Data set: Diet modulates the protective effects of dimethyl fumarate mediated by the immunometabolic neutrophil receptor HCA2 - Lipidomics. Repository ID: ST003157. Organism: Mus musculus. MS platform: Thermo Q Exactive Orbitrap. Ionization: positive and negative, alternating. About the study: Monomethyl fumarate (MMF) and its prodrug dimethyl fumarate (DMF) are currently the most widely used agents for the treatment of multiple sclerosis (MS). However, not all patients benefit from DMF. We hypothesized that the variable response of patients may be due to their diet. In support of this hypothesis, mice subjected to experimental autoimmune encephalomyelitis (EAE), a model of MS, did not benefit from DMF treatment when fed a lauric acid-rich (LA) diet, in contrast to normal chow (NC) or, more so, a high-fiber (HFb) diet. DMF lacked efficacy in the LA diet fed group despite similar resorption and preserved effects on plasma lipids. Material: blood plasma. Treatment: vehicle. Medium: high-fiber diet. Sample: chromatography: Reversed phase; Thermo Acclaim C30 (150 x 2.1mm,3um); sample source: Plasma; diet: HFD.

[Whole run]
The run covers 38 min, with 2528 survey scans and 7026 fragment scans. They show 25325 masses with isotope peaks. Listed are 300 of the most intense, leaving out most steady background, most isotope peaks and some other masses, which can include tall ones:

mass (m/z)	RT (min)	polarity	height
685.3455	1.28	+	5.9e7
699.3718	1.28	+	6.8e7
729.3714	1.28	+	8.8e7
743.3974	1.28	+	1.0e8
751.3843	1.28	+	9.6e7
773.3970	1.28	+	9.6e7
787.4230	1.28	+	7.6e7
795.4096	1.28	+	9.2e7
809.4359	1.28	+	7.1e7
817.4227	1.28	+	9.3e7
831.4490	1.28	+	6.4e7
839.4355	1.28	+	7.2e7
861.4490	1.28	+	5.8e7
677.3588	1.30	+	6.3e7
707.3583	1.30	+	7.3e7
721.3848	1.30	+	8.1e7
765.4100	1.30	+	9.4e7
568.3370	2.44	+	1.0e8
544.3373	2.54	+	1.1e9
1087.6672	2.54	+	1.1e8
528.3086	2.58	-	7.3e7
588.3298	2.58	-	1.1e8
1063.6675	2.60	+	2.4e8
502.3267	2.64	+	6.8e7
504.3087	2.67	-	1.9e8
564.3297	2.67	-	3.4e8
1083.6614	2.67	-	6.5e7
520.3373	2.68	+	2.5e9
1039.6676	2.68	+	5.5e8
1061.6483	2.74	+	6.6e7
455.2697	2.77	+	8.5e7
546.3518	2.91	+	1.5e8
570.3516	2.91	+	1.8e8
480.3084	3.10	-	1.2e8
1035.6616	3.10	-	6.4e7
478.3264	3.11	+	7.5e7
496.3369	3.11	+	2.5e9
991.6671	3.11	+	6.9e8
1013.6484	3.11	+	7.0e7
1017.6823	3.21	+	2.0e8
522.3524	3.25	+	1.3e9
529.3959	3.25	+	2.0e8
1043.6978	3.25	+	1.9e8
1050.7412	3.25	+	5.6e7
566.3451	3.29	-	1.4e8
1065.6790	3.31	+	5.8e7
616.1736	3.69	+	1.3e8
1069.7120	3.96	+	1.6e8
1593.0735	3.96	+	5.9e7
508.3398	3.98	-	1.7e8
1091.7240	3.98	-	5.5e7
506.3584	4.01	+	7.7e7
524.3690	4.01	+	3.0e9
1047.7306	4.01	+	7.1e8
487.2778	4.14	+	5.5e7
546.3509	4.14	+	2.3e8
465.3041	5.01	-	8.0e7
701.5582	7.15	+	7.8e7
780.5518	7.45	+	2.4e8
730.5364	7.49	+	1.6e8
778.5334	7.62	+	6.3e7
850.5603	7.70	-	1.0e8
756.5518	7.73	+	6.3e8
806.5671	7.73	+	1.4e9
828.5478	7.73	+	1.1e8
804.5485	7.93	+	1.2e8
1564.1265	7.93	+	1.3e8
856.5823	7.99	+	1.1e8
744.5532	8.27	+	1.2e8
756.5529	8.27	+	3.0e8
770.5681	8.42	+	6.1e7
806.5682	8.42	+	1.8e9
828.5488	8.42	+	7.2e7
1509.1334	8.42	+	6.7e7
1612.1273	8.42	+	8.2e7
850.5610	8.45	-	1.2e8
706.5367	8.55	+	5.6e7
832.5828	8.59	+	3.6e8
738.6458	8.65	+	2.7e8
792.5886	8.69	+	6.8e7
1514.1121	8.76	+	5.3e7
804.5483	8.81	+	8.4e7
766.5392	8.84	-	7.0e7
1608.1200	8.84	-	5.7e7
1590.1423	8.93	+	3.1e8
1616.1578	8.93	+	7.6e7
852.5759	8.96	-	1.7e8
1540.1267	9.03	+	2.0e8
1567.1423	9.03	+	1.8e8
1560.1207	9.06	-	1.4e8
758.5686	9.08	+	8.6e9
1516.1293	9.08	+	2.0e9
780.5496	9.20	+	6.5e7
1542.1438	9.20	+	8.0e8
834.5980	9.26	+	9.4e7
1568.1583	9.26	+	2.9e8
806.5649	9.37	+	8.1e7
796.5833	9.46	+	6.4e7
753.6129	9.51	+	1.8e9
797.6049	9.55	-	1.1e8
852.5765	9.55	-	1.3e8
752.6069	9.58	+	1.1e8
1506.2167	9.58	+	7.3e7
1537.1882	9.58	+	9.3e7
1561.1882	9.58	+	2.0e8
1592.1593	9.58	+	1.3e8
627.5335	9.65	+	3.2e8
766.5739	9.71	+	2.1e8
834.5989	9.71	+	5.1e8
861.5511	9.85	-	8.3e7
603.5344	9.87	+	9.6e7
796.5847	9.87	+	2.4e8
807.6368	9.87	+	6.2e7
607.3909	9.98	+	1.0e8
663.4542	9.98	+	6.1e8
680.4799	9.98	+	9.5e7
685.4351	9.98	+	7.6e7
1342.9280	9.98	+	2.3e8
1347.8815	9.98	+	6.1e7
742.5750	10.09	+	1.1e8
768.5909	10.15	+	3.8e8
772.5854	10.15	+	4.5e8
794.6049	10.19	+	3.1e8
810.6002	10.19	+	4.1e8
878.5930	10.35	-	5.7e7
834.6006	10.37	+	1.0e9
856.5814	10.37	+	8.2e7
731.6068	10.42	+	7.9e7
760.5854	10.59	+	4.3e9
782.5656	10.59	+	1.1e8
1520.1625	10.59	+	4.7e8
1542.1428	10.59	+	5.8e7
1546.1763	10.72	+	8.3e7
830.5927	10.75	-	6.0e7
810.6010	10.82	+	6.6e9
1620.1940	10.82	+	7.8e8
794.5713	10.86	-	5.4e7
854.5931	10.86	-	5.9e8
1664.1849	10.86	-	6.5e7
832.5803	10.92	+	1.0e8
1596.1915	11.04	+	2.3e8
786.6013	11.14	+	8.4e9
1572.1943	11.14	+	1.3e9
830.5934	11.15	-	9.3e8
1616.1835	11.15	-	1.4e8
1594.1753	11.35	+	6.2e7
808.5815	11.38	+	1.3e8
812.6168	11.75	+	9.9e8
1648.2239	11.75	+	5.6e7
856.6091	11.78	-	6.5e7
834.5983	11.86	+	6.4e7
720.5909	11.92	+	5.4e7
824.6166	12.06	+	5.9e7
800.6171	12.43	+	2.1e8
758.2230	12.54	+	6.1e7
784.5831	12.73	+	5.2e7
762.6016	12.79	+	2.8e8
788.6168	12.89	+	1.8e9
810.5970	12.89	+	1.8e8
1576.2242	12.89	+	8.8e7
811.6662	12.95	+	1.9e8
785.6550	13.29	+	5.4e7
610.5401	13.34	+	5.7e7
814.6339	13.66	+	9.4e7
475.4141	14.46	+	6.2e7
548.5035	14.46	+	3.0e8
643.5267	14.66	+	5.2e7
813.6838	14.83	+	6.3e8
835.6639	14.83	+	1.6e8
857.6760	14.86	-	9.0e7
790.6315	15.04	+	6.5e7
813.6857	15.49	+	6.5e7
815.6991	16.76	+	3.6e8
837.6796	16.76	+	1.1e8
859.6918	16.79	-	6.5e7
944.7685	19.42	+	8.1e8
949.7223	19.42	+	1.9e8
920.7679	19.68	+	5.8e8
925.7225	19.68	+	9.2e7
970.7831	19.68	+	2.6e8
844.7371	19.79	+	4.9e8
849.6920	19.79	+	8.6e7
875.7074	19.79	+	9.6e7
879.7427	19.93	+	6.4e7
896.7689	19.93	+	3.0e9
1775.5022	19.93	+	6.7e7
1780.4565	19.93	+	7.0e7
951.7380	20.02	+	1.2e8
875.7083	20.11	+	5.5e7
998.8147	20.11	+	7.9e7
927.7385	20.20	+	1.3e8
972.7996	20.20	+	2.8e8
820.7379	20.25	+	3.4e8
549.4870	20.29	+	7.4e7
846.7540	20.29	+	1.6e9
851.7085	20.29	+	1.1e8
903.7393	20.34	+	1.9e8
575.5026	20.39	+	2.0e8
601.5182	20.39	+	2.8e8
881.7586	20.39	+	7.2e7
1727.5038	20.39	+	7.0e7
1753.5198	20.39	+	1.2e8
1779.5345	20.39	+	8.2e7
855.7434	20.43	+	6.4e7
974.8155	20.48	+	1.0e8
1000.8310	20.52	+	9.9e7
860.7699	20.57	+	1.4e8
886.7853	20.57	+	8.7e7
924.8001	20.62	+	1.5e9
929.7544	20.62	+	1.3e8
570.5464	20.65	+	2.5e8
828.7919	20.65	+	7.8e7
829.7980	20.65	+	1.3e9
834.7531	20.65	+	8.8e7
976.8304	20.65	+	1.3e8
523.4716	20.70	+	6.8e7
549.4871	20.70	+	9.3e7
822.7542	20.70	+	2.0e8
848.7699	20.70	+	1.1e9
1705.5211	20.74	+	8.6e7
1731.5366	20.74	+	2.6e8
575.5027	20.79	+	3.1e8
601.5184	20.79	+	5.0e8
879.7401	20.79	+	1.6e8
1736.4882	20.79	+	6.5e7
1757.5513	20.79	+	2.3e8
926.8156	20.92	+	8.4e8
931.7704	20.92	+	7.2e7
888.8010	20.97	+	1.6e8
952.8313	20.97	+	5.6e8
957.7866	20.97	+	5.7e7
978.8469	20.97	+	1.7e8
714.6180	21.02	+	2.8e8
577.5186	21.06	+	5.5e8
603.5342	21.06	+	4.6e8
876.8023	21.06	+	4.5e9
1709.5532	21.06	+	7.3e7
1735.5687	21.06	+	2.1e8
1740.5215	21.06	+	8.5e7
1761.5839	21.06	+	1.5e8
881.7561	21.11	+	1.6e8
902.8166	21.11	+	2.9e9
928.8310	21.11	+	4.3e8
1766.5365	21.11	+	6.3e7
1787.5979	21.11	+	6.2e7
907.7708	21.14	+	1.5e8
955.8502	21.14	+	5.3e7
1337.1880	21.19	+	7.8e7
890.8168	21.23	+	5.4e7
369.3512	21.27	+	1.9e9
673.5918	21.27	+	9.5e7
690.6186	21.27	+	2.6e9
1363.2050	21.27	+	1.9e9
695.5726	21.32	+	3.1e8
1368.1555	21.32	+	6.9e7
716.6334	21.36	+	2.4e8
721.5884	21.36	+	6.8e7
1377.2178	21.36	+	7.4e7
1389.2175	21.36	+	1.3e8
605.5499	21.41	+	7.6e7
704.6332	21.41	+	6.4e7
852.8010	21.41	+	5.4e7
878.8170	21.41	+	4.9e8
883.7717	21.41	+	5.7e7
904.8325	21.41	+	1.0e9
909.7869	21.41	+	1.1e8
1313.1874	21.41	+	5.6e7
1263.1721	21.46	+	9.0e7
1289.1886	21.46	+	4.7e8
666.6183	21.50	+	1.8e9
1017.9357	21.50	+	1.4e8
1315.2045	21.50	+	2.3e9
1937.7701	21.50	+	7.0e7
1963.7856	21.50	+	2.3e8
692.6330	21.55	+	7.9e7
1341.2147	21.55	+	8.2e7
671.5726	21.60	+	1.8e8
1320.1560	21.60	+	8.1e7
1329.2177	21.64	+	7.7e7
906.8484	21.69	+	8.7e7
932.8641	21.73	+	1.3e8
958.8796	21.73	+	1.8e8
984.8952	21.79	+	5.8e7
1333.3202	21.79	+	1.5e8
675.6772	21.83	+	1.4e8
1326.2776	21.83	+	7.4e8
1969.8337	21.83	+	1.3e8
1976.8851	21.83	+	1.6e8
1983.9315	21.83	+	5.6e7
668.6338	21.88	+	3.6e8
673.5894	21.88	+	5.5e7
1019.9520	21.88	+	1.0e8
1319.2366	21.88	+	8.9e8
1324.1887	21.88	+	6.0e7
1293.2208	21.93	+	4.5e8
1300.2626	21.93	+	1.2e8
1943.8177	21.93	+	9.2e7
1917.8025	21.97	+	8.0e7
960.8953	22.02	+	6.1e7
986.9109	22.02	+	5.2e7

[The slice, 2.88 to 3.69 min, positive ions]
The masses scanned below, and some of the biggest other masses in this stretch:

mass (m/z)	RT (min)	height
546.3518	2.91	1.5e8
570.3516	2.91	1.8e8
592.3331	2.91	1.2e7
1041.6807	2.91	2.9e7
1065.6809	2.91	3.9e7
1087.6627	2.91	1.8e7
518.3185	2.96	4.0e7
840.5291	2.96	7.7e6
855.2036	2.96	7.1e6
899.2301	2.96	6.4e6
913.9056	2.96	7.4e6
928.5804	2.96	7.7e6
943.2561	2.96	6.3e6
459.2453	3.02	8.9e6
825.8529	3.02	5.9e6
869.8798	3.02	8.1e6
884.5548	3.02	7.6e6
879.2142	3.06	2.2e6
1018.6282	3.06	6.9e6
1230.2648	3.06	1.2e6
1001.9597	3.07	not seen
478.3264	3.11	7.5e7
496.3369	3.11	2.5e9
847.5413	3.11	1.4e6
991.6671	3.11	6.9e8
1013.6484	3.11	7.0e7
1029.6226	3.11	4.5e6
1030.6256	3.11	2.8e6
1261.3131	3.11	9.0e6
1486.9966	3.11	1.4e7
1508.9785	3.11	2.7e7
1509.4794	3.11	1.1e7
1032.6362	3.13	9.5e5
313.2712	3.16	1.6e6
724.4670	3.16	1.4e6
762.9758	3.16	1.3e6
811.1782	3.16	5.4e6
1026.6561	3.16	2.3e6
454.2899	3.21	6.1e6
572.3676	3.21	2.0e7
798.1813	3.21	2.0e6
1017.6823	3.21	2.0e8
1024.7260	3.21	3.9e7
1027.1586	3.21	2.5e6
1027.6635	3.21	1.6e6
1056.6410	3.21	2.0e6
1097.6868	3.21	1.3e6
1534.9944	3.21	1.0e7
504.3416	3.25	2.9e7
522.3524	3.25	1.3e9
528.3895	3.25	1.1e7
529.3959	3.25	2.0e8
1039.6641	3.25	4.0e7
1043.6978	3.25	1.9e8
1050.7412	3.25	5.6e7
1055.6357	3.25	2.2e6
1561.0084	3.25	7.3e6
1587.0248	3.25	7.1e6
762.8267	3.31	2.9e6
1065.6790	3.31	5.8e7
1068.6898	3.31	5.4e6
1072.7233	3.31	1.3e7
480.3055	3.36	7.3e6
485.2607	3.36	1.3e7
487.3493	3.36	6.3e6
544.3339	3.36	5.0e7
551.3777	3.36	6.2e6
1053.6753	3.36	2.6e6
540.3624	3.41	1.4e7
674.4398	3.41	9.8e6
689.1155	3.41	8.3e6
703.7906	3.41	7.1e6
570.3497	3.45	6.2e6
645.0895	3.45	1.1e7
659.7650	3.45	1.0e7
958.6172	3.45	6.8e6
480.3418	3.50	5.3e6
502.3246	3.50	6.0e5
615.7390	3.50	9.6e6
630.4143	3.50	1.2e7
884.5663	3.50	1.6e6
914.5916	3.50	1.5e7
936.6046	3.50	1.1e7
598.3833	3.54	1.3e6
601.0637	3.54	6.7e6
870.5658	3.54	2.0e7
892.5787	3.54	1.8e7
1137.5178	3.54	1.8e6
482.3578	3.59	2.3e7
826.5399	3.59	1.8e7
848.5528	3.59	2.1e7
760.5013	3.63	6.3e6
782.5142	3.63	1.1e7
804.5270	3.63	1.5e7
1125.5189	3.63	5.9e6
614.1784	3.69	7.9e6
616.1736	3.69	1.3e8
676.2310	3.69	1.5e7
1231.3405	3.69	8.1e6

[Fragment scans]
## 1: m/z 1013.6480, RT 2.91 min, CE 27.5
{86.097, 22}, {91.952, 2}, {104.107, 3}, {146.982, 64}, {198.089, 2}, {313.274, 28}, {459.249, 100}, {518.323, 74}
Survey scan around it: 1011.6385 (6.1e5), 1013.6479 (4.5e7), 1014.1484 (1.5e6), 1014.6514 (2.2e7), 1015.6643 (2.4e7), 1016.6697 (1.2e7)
Composition C48H100N2NaO14P2+; not identified further.

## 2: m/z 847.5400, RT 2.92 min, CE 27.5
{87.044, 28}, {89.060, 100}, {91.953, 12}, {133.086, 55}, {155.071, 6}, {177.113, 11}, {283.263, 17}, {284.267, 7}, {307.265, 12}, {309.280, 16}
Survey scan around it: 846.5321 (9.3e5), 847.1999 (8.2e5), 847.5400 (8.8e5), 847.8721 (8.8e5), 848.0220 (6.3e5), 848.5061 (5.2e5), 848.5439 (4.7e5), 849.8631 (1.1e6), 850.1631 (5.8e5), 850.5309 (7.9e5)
Low-mass fragments fit 89.060 C4H9O2+, 87.044 C4H7O2+. Commonly read as 89.060 (polyethylene glycol unit), though other structures fit. The spectrum may be mixed.

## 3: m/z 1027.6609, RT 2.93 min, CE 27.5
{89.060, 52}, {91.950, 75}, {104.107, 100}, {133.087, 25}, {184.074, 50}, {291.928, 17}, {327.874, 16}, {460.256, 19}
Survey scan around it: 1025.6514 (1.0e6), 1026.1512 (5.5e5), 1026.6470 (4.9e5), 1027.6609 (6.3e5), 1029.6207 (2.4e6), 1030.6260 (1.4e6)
Low-mass fragments fit 104.107 C5H14NO+, 89.060 C4H9O2+. Commonly read as 104.107 (choline), 89.060 (polyethylene glycol unit), though other structures fit.

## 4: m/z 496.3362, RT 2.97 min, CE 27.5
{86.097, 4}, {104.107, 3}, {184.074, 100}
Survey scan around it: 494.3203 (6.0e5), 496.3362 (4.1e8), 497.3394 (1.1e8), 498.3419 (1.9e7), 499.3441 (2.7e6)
Composition C24H51NO7P+; not identified further.

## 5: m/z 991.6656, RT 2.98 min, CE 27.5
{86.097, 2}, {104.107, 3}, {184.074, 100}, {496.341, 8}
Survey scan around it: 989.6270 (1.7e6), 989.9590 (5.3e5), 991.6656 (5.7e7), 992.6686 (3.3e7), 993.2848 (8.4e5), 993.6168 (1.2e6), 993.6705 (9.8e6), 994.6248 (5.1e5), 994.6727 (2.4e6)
Appears at about the same time as scan 1, and together they fit one molecule, C48H100N2O14P2, as [M+Na]+ there and [M+H]+ here. The ion is then C48H101N2O14P2+.

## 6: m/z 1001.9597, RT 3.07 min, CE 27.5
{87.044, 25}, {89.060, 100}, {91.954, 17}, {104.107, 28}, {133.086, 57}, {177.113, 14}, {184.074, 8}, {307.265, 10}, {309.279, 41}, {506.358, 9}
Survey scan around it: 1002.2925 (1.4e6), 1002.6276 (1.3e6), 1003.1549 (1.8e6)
Low-mass fragments fit 104.107 C5H14NO+, 89.060 C4H9O2+, 87.044 C4H7O2+. Commonly read as 104.107 (choline), 89.060 (polyethylene glycol unit), though other structures fit.

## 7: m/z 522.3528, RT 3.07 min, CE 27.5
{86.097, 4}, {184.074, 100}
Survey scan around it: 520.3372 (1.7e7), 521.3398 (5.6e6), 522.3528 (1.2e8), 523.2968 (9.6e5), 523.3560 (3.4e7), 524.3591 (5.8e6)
Composition C26H53NO7P+; not identified further.

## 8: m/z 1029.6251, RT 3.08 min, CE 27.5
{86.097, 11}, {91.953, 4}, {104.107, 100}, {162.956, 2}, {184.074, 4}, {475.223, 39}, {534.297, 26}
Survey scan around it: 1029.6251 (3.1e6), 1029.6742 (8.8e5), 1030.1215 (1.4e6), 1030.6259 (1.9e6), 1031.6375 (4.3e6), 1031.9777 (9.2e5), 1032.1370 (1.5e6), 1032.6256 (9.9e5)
Comes out with scan 1, and together they fit one molecule, C48H100N2O14P2, as [M+Na]+ there and [M+K]+ here. That would make the ion C48H100KN2O14P2+.

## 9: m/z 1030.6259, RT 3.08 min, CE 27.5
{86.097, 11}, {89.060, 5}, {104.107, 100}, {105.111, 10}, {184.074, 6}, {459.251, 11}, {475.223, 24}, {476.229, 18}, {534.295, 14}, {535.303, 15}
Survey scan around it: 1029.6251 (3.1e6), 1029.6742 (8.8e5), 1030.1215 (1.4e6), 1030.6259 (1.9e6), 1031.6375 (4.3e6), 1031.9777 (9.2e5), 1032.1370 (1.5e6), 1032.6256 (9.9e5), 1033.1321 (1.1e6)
Low-mass fragments fit 104.107 C5H14NO+, 89.060 C4H9O2+, 86.097 C5H12N+. Commonly read as 104.107 (choline), though other structures fit.

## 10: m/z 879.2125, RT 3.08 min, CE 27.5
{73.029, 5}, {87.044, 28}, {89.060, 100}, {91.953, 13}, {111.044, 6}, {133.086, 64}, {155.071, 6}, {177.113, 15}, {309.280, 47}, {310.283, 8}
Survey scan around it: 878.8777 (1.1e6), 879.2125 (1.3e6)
Low-mass fragments fit 89.060 C4H9O2+, 87.044 C4H7O2+, 73.029 C3H5O2+. Commonly read as 89.060 (polyethylene glycol unit), though other structures fit.

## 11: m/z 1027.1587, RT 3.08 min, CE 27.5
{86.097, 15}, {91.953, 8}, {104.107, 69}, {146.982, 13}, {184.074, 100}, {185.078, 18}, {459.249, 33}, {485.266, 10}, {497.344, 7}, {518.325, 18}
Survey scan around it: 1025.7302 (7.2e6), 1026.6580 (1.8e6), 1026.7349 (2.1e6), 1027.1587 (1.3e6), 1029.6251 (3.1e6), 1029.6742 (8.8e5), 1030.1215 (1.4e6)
Low-mass fragments fit 104.107 C5H14NO+, 86.097 C5H12N+. Commonly read as 104.107 (choline), though other structures fit. The spectrum may be mixed.

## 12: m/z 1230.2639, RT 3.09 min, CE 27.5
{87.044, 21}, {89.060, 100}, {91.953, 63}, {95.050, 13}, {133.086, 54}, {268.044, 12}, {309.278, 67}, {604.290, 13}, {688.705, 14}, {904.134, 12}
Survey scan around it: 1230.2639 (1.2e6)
Low-mass fragments fit 89.060 C4H9O2+, 87.044 C4H7O2+. Commonly read as 89.060 (polyethylene glycol unit), though other structures fit.

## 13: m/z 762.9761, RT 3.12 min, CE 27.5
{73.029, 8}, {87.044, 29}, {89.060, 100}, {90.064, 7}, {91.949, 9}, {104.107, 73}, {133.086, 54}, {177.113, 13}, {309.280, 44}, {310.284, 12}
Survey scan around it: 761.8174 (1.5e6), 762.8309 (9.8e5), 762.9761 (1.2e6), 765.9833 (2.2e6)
Low-mass fragments fit 104.107 C5H14NO+, 89.060 C4H9O2+, 87.044 C4H7O2+, 73.029 C3H5O2+. Commonly read as 104.107 (choline), 89.060 (polyethylene glycol unit), though other structures fit.

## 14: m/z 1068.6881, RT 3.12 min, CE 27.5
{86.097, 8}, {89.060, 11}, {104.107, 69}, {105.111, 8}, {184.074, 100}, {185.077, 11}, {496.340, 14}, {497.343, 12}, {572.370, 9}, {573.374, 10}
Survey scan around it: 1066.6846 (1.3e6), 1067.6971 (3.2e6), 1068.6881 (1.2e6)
Low-mass fragments fit 104.107 C5H14NO+, 89.060 C4H9O2+, 86.097 C5H12N+. Commonly read as 104.107 (choline), though other structures fit.

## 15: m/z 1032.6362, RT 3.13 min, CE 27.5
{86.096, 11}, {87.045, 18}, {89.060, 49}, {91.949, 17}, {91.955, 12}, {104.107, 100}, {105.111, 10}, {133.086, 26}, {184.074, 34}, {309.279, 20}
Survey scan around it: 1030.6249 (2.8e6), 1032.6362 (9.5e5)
Low-mass fragments fit 104.107 C5H14NO+, 89.060 C4H9O2+, 87.045 C4H7O2+, 86.096 C5H12N+. Commonly read as 104.107 (choline), 89.060 (polyethylene glycol unit), though other structures fit.

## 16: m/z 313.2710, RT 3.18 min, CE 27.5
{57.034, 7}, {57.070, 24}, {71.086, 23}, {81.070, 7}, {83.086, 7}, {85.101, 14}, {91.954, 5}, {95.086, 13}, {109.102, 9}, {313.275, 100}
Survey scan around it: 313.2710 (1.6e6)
The ion is best explained as C19H37O3+.

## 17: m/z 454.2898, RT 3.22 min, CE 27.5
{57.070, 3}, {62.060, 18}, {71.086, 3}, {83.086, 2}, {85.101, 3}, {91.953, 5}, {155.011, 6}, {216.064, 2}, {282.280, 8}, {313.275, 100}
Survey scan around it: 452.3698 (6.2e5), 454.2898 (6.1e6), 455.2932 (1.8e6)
The precursor loses C2H8NO4P (phosphoethanolamine) to 313.275. Lipid LPE 16:0 (C21H44NO7P, [M+H]+), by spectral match.

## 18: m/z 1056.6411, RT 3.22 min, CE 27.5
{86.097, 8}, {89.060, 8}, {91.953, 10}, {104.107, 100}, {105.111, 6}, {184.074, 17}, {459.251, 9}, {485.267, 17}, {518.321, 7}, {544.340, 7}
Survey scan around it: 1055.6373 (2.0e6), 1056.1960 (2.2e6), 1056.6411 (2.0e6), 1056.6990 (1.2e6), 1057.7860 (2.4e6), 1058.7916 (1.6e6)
Low-mass fragments fit 104.107 C5H14NO+, 89.060 C4H9O2+, 86.097 C5H12N+. Commonly read as 104.107 (choline), though other structures fit. The spectrum may be mixed.

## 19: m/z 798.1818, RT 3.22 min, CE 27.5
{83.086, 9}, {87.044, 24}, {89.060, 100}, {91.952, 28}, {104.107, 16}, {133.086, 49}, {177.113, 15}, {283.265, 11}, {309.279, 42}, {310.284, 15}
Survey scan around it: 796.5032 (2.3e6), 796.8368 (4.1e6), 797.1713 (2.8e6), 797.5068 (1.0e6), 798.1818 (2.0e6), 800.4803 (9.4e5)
Low-mass fragments fit 104.107 C5H14NO+, 89.060 C4H9O2+, 87.044 C4H7O2+, 83.086 C6H11+. Commonly read as 104.107 (choline), 89.060 (polyethylene glycol unit), though other structures fit.

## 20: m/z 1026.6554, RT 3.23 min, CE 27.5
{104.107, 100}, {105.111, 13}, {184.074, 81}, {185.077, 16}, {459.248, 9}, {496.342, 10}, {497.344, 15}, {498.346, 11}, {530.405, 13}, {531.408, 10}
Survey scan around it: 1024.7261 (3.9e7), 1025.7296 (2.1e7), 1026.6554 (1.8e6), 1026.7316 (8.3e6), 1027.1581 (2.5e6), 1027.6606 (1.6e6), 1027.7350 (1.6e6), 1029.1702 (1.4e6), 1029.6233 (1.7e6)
Low-mass fragments fit 104.107 C5H14NO+. Commonly read as 104.107 (choline), though other structures fit. The spectrum may be mixed.

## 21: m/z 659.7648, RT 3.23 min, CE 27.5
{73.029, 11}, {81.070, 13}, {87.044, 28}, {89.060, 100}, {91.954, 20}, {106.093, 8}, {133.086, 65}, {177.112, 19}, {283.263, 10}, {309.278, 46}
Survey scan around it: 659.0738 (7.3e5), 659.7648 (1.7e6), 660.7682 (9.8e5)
Low-mass fragments fit 89.060 C4H9O2+, 87.044 C4H7O2+, 81.070 C6H9+, 73.029 C3H5O2+. Commonly read as 89.060 (polyethylene glycol unit), though other structures fit.

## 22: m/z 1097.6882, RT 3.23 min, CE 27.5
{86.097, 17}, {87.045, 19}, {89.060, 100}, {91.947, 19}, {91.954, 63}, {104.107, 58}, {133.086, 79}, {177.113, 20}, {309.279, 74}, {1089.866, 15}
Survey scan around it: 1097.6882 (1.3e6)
Low-mass fragments fit 104.107 C5H14NO+, 89.060 C4H9O2+, 87.045 C4H7O2+, 86.097 C5H12N+. Commonly read as 104.107 (choline), 89.060 (polyethylene glycol unit), 86.097 (leucine or isoleucine immonium), though other structures fit.

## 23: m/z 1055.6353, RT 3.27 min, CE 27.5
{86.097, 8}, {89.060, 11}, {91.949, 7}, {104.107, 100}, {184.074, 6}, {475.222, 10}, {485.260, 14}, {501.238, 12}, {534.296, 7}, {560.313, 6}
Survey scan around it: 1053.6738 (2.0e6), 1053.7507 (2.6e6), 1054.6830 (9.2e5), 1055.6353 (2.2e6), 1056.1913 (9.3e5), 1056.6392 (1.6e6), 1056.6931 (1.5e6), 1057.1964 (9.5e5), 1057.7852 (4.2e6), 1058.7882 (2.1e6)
Low-mass fragments fit 104.107 C5H14NO+, 89.060 C4H9O2+, 86.097 C5H12N+. Commonly read as 104.107 (choline), though other structures fit.

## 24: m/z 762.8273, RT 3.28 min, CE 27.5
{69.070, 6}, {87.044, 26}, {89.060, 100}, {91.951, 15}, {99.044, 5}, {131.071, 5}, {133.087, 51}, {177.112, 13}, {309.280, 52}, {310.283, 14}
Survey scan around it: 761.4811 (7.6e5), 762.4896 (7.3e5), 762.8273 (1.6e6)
Low-mass fragments fit 89.060 C4H9O2+, 87.044 C4H7O2+, 69.070 C5H9+. Commonly read as 89.060 (polyethylene glycol unit), though other structures fit.

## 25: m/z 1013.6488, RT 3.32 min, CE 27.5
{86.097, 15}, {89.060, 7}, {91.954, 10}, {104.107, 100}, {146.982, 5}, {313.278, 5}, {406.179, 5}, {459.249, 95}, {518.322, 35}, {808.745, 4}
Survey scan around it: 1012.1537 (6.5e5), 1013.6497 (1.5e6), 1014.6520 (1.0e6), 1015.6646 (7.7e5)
This mass peaks at the same time as that of scan 4, and together they fit one molecule, C24H50NO7P, as [M+H]+ there and [2M+Na]+ here. So this ion is probably C48H100N2NaO14P2+.

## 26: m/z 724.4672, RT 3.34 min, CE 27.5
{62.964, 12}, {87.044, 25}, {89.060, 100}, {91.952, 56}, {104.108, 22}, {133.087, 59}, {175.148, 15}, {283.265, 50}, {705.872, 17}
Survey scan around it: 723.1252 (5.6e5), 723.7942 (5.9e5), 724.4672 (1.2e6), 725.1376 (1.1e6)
Ion formula probably C32H70NO16+. This spectrum alone may not be enough to confirm it.

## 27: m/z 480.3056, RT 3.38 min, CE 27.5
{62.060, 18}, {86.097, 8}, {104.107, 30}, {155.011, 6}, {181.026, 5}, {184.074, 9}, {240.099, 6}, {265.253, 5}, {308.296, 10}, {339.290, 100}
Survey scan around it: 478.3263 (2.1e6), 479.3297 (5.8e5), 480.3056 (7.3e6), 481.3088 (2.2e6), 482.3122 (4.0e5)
Composition C23H47NO7P+; not identified further.

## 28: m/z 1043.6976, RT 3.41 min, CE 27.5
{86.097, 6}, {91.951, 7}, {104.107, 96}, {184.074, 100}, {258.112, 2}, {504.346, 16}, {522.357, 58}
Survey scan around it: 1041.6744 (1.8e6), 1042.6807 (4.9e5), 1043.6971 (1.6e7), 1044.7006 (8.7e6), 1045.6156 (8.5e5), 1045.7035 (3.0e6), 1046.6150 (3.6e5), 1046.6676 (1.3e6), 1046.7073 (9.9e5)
This mass peaks at the same time as that of scan 7, and the two masses fit one molecule, C26H52NO7P, as [M+H]+ there and [2M+H]+ here. The ion is then C52H105N2O14P2+.

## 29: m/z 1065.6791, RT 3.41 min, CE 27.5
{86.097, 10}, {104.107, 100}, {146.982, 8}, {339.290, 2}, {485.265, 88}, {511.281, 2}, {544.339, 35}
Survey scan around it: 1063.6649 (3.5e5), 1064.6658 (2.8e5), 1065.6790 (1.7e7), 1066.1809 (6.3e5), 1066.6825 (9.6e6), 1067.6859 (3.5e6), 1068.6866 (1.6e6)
This mass peaks at the same time as that of scan 7, and together they fit one molecule, C26H52NO7P, as [M+H]+ there and [2M+Na]+ here. That would make the ion C52H104N2NaO14P2+.

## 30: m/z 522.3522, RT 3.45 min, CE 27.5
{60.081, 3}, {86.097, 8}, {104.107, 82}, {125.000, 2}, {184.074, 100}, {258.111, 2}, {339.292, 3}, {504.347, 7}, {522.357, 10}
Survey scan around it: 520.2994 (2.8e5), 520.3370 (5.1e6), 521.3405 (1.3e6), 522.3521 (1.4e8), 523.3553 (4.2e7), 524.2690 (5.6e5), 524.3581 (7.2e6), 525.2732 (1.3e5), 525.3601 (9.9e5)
LPC 18:1, C26H52NO7P, [M+H]+; lysophosphatidylcholine by its class-specific fragments.

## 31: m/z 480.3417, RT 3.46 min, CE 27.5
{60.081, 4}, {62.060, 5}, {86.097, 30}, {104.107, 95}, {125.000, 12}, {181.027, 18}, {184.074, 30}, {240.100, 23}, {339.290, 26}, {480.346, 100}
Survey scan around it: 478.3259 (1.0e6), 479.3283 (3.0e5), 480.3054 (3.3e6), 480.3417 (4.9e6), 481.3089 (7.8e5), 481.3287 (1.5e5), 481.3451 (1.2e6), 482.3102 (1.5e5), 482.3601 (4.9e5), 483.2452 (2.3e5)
Ion C24H51NO6P+, likely [M+H]+ of C24H50NO6P; structure open.

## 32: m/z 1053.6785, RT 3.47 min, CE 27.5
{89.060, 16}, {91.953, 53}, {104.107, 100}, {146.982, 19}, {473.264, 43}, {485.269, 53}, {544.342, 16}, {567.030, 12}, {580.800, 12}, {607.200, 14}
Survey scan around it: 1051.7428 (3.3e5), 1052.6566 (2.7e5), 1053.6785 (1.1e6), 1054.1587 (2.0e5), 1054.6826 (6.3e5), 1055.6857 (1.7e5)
Low-mass fragments fit 104.107 C5H14NO+, 89.060 C4H9O2+. Commonly read as 104.107 (choline), 89.060 (polyethylene glycol unit), though other structures fit.

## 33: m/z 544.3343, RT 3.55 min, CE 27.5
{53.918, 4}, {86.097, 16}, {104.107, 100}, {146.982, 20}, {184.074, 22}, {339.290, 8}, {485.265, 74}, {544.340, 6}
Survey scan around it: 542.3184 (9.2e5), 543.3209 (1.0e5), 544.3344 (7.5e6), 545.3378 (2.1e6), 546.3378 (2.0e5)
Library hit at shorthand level: LPC 18:1 | C26H52NO7P | [M+Na]+.

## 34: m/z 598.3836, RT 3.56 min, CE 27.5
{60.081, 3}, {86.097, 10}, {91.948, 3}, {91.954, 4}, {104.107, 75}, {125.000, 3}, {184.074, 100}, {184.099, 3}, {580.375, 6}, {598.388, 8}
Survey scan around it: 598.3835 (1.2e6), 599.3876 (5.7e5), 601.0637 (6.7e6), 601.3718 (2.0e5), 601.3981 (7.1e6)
Peaks explained: 184.074 C5H15NO4P+, 104.107 C5H14NO+, 86.097 C5H12N+. Fragments are those of a lysophosphatidylcholine. Mass fits LPC 24:5, C32H56NO7P, as [M+H]+.

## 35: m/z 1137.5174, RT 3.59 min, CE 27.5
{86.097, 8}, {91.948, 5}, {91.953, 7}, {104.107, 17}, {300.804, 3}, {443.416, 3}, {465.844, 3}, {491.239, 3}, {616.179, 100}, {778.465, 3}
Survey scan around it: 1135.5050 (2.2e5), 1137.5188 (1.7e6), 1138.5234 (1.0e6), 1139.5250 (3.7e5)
Low-mass fragments fit 104.107 C5H14NO+, 86.097 C5H12N+. Commonly read as 104.107 (choline), though other structures fit.

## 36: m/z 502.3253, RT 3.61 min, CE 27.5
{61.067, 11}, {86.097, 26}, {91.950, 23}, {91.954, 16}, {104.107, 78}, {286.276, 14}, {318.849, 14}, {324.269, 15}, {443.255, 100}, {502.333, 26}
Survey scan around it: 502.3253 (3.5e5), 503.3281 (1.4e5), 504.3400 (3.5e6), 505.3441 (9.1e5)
Comes out with scan 31, and the two masses fit one molecule, C24H50NO6P, as [M+H]+ there and [M+Na]+ here. The ion is then C24H50NNaO6P+.

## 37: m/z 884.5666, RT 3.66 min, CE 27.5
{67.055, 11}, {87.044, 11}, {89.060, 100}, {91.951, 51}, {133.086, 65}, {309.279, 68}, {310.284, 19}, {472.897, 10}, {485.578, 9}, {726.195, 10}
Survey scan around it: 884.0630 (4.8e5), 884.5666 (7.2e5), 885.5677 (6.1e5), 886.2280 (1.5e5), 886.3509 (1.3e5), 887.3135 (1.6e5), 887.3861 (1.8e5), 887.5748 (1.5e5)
Low-mass fragments fit 89.060 C4H9O2+, 87.044 C4H7O2+, 67.055 C5H7+. Commonly read as 89.060 (polyethylene glycol unit), though other structures fit.

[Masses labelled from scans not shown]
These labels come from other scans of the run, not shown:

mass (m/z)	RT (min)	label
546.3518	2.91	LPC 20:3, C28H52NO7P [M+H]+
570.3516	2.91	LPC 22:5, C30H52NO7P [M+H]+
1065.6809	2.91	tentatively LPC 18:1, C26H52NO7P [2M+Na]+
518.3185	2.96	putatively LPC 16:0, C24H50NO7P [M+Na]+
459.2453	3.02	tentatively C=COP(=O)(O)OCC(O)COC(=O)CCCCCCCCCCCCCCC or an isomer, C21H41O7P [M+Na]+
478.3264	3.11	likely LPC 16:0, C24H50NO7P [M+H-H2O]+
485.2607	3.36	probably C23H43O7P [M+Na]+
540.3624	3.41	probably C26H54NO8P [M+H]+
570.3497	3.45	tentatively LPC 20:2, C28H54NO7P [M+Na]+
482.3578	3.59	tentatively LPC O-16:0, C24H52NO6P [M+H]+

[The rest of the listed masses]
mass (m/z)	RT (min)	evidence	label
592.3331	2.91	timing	probably [M+Na]+ of the molecule that gives 570.3516 (LPC 22:5)
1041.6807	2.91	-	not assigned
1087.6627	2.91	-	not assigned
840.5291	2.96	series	likely an ethoxylated polymer, one of a series 44.026 Da apart in neutral mass
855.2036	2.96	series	likely an ethoxylated polymer, one of a series 44.026 Da apart in neutral mass
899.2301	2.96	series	likely an ethoxylated polymer, one of a series 44.026 Da apart in neutral mass
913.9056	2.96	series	likely an ethoxylated polymer, one of a series 44.026 Da apart in neutral mass
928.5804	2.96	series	likely an ethoxylated polymer, one of a series 44.026 Da apart in neutral mass
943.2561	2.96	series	likely an ethoxylated polymer, one of a series 44.026 Da apart in neutral mass
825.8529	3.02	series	likely an ethoxylated polymer, one of a series 44.026 Da apart in neutral mass
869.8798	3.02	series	likely an ethoxylated polymer, one of a series 44.026 Da apart in neutral mass
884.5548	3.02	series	likely an ethoxylated polymer, one of a series 44.026 Da apart in neutral mass
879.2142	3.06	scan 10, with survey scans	probably an isotope peak of 878.8799
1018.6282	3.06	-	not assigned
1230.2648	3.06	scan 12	not assigned
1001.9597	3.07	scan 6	not assigned
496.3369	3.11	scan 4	C24H51NO7P+, which with 991.6671 fits [M+H]+ of C24H50NO7P
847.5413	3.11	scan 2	not assigned
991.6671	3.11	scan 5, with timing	probably [2M+H]+ of the molecule that gives 496.3369 (C24H50NO7P)
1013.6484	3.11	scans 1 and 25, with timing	probably [2M+Na]+ of the molecule that gives 478.3264 (likely LPC 16:0)
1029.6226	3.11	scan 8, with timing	probably [2M+K]+ of the molecule that gives 478.3264 (likely LPC 16:0)
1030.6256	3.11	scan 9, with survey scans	probably an isotope peak of 1029.6226
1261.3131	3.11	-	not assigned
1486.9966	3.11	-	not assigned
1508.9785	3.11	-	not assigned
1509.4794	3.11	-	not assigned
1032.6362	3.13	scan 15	not assigned
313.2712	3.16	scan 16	C19H37O3+
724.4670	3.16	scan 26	tentatively C32H70NO16+
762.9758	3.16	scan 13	not assigned
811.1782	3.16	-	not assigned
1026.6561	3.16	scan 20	not assigned
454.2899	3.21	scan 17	putatively LPE 16:0, C21H44NO7P [M+H]+
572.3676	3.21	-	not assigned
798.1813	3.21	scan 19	not assigned
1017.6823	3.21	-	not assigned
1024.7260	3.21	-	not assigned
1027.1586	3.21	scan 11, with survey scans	probably an isotope peak of 1026.6561
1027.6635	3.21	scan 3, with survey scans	probably an isotope peak of 1026.6561
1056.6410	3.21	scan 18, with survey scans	probably an isotope peak of 1055.6357
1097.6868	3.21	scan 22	not assigned
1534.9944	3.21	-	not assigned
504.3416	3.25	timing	probably [M+H-H2O]+ of the molecule that gives 522.3524 (LPC 18:1)
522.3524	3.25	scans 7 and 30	LPC 18:1, C26H52NO7P [M+H]+
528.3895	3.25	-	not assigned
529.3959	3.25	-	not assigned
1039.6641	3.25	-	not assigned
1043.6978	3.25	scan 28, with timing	probably [2M+H]+ of the molecule that gives 522.3524 (LPC 18:1)
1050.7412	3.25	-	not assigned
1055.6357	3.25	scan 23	not assigned
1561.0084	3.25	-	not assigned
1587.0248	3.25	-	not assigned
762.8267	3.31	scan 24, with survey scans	probably an isotope peak of 762.4910
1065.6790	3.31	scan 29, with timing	probably [2M+Na]+ of the molecule that gives 522.3524 (LPC 18:1)
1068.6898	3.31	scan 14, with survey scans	probably an isotope peak of 1065.6790
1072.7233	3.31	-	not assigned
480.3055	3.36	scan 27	C23H47NO7P+
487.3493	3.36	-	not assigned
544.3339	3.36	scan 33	putatively LPC 18:1, C26H52NO7P [M+Na]+
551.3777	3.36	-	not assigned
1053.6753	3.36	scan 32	not assigned
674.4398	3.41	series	likely an ethoxylated polymer, one of a series 44.026 Da apart in neutral mass
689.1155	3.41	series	likely an ethoxylated polymer, one of a series 44.026 Da apart in neutral mass
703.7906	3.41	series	likely an ethoxylated polymer, one of a series 44.026 Da apart in neutral mass
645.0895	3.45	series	likely an ethoxylated polymer, one of a series 44.026 Da apart in neutral mass
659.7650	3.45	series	likely an ethoxylated polymer, one of a series 44.026 Da apart in neutral mass
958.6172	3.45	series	likely an ethoxylated polymer, one of a series 44.026 Da apart in neutral mass
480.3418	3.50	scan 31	probably C24H50NO6P [M+H]+
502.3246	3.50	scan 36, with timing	probably [M+Na]+ of the molecule that gives 480.3418 (C24H50NO6P)
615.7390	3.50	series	likely an ethoxylated polymer, one of a series 44.026 Da apart in neutral mass
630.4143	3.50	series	likely an ethoxylated polymer, one of a series 44.026 Da apart in neutral mass
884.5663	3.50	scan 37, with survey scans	probably an isotope peak of 884.0654
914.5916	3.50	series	likely an ethoxylated polymer, one of a series 44.026 Da apart in neutral mass
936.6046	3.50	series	likely an ethoxylated polymer, one of a series 44.026 Da apart in neutral mass
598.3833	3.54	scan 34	LPC 24:5, C32H56NO7P [M+H]+
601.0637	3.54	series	likely an ethoxylated polymer, one of a series 44.026 Da apart in neutral mass
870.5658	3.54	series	likely an ethoxylated polymer, one of a series 44.026 Da apart in neutral mass
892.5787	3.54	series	likely an ethoxylated polymer, one of a series 44.026 Da apart in neutral mass
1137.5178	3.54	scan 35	not assigned
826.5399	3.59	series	likely an ethoxylated polymer, one of a series 44.026 Da apart in neutral mass
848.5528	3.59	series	likely an ethoxylated polymer, one of a series 44.026 Da apart in neutral mass
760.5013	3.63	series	likely an ethoxylated polymer, one of a series 44.026 Da apart in neutral mass
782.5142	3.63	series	likely an ethoxylated polymer, one of a series 44.026 Da apart in neutral mass
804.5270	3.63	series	likely an ethoxylated polymer, one of a series 44.026 Da apart in neutral mass
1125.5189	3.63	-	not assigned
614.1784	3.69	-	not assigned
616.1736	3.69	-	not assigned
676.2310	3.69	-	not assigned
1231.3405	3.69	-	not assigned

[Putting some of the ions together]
- At 2.91 min, 2 masses probably come from one molecule, LPC 22:5 (C30H52NO7P): 570.3516 [M+H]+ and 592.3331 [M+Na]+.
- At 3.11 min, 3 masses probably come from one molecule, likely LPC 16:0 (C24H50NO7P): 478.3264 [M+H-H2O]+, 1013.6484 [2M+Na]+ and 1029.6226 [2M+K]+.
- At 3.11 min, 2 masses probably come from one molecule, C24H50NO7P: 496.3369 [M+H]+ and 991.6671 [2M+H]+.
- At 3.25 min, 4 masses probably come from one molecule, LPC 18:1 (C26H52NO7P): 522.3524 [M+H]+, 504.3416 [M+H-H2O]+, 1043.6978 [2M+H]+ and 1065.6790 [2M+Na]+.
- At 3.50 min, 2 masses probably come from one molecule, C24H50NO6P: 480.3418 [M+H]+ and 502.3246 [M+Na]+.